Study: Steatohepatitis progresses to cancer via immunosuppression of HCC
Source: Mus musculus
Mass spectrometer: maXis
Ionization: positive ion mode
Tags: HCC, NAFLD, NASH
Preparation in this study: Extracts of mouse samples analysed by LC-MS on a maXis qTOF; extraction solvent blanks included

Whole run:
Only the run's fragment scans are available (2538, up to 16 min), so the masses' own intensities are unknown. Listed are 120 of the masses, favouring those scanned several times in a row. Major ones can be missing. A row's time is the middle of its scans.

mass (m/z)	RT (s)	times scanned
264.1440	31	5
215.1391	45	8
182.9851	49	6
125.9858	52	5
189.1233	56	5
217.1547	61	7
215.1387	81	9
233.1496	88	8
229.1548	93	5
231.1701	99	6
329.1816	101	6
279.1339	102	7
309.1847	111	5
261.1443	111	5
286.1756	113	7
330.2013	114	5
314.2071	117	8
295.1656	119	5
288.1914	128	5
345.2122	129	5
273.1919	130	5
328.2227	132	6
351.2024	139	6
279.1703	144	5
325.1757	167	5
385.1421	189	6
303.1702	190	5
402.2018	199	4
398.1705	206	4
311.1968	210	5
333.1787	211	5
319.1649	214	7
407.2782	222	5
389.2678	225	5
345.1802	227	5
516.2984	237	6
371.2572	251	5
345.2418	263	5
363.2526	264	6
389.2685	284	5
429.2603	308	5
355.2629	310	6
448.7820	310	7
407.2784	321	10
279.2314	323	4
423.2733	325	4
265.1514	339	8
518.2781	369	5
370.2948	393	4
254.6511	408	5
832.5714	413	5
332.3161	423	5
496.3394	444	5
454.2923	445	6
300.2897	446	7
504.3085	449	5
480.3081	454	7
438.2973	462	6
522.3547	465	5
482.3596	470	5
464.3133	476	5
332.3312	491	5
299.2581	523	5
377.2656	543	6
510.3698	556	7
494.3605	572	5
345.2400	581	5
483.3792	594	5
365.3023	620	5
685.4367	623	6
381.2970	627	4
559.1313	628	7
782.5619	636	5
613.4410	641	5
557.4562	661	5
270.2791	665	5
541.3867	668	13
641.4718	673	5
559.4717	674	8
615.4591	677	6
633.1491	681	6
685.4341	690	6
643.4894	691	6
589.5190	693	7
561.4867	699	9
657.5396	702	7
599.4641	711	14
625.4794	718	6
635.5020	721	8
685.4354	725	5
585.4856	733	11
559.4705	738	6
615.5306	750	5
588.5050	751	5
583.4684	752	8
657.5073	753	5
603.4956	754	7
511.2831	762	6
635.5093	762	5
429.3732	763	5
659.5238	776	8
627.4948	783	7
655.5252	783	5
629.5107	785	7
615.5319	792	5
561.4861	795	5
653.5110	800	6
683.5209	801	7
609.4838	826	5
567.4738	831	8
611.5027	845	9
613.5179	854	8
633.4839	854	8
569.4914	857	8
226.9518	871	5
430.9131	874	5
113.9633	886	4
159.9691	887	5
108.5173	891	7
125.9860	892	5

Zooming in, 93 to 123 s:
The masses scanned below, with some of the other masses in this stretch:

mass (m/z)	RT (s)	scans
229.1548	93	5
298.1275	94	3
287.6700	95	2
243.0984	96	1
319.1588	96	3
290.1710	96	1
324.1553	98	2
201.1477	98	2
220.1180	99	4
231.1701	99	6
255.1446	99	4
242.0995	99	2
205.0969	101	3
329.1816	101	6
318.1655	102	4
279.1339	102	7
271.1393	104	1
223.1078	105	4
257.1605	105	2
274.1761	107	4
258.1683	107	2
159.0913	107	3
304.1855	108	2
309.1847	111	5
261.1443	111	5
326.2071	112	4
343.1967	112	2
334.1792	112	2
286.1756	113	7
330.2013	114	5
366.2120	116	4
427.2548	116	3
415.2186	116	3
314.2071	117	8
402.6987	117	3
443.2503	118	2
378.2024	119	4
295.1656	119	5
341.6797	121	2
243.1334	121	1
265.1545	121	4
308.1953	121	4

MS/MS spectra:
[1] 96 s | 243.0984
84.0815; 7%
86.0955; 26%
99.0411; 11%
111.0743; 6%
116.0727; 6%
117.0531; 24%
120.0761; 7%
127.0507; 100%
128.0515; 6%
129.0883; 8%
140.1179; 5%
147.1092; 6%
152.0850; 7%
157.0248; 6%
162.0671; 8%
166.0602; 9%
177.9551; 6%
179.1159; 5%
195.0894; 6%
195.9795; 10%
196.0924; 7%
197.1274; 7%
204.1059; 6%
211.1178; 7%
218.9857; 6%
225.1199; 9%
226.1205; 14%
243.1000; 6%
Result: Low-mass fragments fit 166.0602 C7H8N3O2+, 140.1179 C7H14N3+.

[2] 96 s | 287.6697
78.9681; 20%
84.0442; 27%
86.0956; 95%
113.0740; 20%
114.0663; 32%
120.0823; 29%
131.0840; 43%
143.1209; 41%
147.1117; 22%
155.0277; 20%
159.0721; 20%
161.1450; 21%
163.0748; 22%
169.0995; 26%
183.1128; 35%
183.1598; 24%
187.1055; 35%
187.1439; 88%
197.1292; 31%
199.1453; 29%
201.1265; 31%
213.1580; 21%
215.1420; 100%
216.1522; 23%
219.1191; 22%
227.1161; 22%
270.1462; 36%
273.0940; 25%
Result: Low-mass fragments fit 84.0442 C4H6NO+. Commonly read as 84.0442 (glutamate or glutamine fragment), though other structures fit.

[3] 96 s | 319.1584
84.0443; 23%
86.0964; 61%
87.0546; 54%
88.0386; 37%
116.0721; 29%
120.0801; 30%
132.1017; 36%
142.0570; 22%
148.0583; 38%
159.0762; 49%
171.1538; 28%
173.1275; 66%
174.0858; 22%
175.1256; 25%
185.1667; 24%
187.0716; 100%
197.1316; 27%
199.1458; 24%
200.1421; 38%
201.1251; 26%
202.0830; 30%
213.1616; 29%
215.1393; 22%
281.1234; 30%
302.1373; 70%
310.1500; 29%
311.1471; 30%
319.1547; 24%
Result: Low-mass fragments fit 132.1017 C6H14NO2+, 120.0801 C8H10N+, 88.0386 C3H6NO2+, 87.0546 C3H7N2O+, 86.0964 C5H12N+, 84.0443 C4H6NO+. Commonly read as 120.0801 (phenylalanine immonium), 86.0964 (leucine or isoleucine immonium), 84.0443 (glutamate or glutamine fragment), though other structures fit.

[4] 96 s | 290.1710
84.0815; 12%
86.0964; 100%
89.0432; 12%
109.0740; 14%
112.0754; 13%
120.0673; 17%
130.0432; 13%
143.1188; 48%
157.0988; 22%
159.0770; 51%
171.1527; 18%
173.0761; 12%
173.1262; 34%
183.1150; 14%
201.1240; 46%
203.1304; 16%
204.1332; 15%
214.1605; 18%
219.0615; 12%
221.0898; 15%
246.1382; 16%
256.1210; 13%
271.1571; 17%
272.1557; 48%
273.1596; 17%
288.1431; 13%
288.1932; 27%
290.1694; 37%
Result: Ion formula C12H24N3O5+; adduct and structure open. This scan alone may not settle the call.

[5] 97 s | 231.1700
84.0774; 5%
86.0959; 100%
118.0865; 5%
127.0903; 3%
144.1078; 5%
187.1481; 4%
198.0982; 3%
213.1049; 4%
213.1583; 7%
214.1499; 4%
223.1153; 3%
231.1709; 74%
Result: Likely formula C11H22N2O3 ([M+H]+, ion C11H23N2O3+). Confidence 0.90. Likely class: Carboxylic acids and derivatives.
Fragment ions: 86.0959 C5H12N+; 118.0865 C5H12NO2+; 213.1583 C11H21N2O2+; 231.1709 precursor

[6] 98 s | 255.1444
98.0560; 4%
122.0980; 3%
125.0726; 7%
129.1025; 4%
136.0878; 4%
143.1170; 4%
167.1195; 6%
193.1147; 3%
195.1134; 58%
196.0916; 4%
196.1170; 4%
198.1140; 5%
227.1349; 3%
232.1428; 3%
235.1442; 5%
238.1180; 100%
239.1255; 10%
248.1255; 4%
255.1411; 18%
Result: Best ion formula, uncertain: C11H19N4O3+. This scan alone may not settle the call. Confidence 0.74.
Fragment ions: 129.1025 C6H13N2O+; 238.1180 C11H16N3O3+; 239.1255 C11H17N3O3+•

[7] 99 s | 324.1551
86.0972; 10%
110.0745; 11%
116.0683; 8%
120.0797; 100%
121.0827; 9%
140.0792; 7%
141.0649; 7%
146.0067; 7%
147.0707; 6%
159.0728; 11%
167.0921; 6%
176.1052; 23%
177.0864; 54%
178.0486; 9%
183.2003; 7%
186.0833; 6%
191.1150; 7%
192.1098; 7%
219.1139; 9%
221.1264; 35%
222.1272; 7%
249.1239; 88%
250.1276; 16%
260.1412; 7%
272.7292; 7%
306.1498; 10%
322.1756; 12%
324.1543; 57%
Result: Best ion formula, uncertain: C15H22N3O5+. This ion alone may not settle the call.

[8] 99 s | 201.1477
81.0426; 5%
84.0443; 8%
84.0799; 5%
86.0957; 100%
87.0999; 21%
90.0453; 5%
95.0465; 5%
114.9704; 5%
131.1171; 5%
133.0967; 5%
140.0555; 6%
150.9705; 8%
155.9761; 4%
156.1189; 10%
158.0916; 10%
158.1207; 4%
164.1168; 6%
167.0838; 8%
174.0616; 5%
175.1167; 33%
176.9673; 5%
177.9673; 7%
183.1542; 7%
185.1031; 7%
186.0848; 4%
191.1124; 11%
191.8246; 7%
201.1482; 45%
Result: Low-mass fragments fit 158.0916 C6H12N3O2+.

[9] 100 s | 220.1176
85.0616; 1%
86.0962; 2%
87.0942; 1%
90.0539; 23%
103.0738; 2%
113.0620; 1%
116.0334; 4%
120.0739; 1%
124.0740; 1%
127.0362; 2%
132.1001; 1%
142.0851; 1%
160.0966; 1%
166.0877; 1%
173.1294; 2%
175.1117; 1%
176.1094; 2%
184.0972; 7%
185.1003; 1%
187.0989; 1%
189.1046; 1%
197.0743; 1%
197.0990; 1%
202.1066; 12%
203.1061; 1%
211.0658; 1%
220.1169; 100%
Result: [M+H]+ of C9H17NO5; a weak lead is pantothenic acid, CC(C)(CO)C(O)C(=O)NCCC(=O)O or something close to it. This scan alone may not settle the call. Confidence 0.52.
Ranked candidates for C9H17NO5 [M+H]+: pantothenic acid, CC(C)(CO)C(O)C(=O)NCCC(=O)O: 32%; other: 68%
Fragment ions: 86.0962 C5H12N+; 90.0539 C3H8NO2+; 116.0334 C4H6NO3+; 142.0851 C7H12NO2+; 184.0972 C9H14NO3+; 202.1066 C9H16NO4+; 220.1169 precursor

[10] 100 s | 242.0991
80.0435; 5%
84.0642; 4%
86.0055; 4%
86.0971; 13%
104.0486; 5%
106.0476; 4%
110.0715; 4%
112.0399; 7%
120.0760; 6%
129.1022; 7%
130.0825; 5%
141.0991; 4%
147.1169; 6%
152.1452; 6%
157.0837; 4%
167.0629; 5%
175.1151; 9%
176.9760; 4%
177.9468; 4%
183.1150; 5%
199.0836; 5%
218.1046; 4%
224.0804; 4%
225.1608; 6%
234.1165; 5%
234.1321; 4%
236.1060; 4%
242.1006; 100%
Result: Appears at about the same time as scan 9, and the two masses fit one molecule, C9H17NO5, as [M+H]+ there and [M+Na]+ here. So this ion is probably C9H17NNaO5+.

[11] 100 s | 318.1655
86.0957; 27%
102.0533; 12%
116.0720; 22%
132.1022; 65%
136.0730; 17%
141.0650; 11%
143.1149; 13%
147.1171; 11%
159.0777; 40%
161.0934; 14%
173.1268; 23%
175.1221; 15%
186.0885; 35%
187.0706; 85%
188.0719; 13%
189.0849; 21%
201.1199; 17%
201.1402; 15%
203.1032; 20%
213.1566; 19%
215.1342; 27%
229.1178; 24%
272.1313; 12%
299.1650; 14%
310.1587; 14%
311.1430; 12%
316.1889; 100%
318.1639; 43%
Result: Ion formula C13H24N3O6+; adduct and structure open. This scan alone may not settle the call.

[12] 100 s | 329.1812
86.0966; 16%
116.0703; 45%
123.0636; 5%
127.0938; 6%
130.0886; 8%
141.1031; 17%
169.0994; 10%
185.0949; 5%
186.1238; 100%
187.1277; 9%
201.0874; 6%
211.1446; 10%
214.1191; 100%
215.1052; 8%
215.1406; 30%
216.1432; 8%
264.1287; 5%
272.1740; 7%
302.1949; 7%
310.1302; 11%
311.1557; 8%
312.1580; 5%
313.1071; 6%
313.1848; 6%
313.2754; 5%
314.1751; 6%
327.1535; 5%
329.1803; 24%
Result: Likely formula C14H24N4O5 ([M+H]+, ion C14H25N4O5+). Confidence 0.94.
Ranked candidates for C14H24N4O5 [M+H]+: Asn-Val-Pro, CC(C)C(NC(=O)C(N)CC(N)=O)C(=O)N1CCCC1C(=O)O: 43%; other: 57%
Fragment ions: 86.0966 C5H12N+; 116.0703 C5H10NO2+; 186.1238 C8H16N3O2+; 201.0874 C8H13N2O4+; 215.1406 C13H17N3+•; 329.1803 precursor

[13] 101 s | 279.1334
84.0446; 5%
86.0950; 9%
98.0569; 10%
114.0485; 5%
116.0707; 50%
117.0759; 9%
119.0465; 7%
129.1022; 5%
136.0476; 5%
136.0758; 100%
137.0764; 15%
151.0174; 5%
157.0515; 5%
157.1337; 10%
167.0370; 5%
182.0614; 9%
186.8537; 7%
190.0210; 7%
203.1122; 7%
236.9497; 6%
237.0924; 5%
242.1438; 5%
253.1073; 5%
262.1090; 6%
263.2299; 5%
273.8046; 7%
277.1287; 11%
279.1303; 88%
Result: Low-mass fragments fit 136.0758 C8H10NO+, 116.0707 C5H10NO2+. Commonly read as 136.0758 (tyrosine immonium), though other structures fit. Candidate ion formulas, none certain: C14H19N2O4+, score 0.34. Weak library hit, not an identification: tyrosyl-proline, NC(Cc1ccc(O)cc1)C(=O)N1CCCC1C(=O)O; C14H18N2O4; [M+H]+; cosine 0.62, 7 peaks.

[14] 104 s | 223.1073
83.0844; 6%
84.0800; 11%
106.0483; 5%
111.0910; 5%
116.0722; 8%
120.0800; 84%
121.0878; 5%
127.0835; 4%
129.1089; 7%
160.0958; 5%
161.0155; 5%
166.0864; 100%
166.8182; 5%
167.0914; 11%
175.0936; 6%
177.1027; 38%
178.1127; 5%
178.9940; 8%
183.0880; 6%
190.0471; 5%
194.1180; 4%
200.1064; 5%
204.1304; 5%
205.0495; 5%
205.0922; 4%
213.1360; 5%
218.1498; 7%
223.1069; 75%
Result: [M+H]+ of C11H14N2O3; a weak lead is Glycyl-phenylalanine, NCC(=O)NC(Cc1ccccc1)C(=O)O or something close to it. Confidence 0.54. Likely class: Carboxylic acids and derivatives. This scan alone may not settle the call.
Fragment ions: 83.0844 C6H11+; 84.0800 C5H10N+; 111.0910 C6H11N2+; 120.0800 C8H10N+; 166.0864 C9H12NO2+; 177.1027 C10H13N2O+; 223.1069 precursor

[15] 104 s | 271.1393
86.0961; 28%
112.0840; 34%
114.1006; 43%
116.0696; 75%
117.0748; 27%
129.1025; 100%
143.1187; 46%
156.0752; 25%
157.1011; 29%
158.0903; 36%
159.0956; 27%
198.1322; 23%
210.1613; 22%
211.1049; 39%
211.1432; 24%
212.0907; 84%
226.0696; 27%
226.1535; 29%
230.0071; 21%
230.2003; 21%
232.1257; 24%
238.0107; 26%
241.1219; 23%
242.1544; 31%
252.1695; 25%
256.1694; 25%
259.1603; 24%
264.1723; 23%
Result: Low-mass fragments fit 86.0961 C5H12N+. Commonly read as 86.0961 (leucine or isoleucine immonium), though other structures fit.

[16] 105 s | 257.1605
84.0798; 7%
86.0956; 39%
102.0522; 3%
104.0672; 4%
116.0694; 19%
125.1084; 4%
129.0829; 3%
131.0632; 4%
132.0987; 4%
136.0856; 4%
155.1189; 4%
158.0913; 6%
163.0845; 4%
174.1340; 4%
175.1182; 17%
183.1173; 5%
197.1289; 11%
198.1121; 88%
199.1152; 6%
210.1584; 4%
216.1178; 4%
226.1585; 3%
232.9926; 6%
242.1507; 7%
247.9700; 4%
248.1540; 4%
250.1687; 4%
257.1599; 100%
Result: Likely formula C11H20N4O3 ([M+H]+, ion C11H21N4O3+). Confidence 0.85. Likely class: Carboxylic acids and derivatives. This scan alone may not settle the call.
Ranked candidates for C11H20N4O3 [M+H]+: N=C(N)NCCCCC(=O)N1CCCC1C(=O)O (in silico): 10%; other: 90%
Fragment ions: 84.0798 C5H10N+; 86.0956 C5H12N+; 116.0694 C5H10NO2+; 136.0856 C7H10N3+; 158.0913 C6H12N3O2+; 175.1182 C6H15N4O2+; 197.1289 C10H17N2O2+; 198.1121 C10H16NO3+; 257.1599 precursor

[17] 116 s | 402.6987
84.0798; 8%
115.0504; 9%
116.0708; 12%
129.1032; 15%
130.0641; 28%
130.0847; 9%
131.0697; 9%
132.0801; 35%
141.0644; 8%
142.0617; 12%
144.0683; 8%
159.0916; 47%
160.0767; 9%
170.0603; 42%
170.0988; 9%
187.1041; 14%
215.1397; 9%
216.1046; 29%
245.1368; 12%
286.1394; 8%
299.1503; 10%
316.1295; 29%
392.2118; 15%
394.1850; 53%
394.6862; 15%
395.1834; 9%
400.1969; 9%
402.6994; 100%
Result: Low-mass fragments fit 159.0916 C10H11N2+, 132.0801 C9H10N+. Commonly read as 159.0916 (tryptophan immonium), though other structures fit.

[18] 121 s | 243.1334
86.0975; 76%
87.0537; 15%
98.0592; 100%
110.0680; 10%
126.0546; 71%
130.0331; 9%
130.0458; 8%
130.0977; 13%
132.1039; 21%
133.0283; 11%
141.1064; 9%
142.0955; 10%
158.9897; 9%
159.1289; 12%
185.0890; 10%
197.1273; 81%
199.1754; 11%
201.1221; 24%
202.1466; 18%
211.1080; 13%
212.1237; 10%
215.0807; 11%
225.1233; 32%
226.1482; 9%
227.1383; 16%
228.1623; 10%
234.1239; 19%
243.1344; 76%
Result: Likely formula C11H18N2O4 ([M+H]+, ion C11H19N2O4+). Confidence 0.91. Likely class: Carboxylic acids and derivatives.
Ranked candidates for C11H18N2O4 [M+H]+: Pyroglutamylleucine, CC(C)CC(NC(=O)C1CCC(=O)N1)C(=O)O: 31%; PyroglutamylIsoleucine, CCC(C)C(NC(=O)C1CCC(=O)N1)C(=O)O: 4%; other: 65%
Fragment ions: 98.0592 C5H8NO+; 126.0546 C6H8NO2+; 133.0283 C8H5O2+; 197.1273 C10H17N2O2+; 201.1221 C9H17N2O3+; 211.1080 C10H15N2O3+; 225.1233 C11H17N2O3+; 243.1344 precursor

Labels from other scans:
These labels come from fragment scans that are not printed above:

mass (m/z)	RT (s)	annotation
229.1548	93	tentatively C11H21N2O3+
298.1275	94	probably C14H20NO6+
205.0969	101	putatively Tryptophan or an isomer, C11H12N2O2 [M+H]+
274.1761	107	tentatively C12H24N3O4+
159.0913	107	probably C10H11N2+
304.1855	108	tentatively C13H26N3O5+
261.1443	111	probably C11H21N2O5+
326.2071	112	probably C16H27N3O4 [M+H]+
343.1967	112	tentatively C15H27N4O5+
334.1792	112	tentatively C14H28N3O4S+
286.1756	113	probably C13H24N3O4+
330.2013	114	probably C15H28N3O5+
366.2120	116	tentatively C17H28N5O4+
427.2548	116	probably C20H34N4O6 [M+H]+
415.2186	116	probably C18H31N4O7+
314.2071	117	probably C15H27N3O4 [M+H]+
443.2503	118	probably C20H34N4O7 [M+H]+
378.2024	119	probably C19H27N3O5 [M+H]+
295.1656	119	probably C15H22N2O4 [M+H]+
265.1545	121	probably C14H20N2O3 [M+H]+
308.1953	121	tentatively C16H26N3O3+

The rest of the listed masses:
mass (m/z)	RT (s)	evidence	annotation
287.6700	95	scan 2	unknown
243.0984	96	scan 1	unknown
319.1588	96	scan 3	unknown
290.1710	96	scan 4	probably C12H24N3O5+
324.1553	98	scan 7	tentatively C15H22N3O5+
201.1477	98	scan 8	unknown
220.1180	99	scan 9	tentatively pantothenic acid or an isomer, C9H17NO5 [M+H]+
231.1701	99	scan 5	probably C11H22N2O3 [M+H]+
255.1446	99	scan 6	tentatively C11H19N4O3+
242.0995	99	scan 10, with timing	probably [M+Na]+ of the molecule that gives 220.1180 (tentatively pantothenic acid or an isomer)
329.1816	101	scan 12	probably C14H24N4O5 [M+H]+
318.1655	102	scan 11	probably C13H24N3O6+
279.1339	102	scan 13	unknown
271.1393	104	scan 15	unknown
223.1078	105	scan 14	tentatively Glycyl-phenylalanine or an isomer, C11H14N2O3 [M+H]+
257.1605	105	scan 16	probably C11H20N4O3 [M+H]+
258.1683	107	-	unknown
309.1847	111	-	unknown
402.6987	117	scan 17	unknown
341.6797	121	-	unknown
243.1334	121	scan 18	probably C11H18N2O4 [M+H]+

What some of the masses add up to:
- At 99 s, 2 masses probably come from one molecule, tentatively pantothenic acid or an isomer (C9H17NO5): 220.1180 [M+H]+ and 242.0995 [M+Na]+.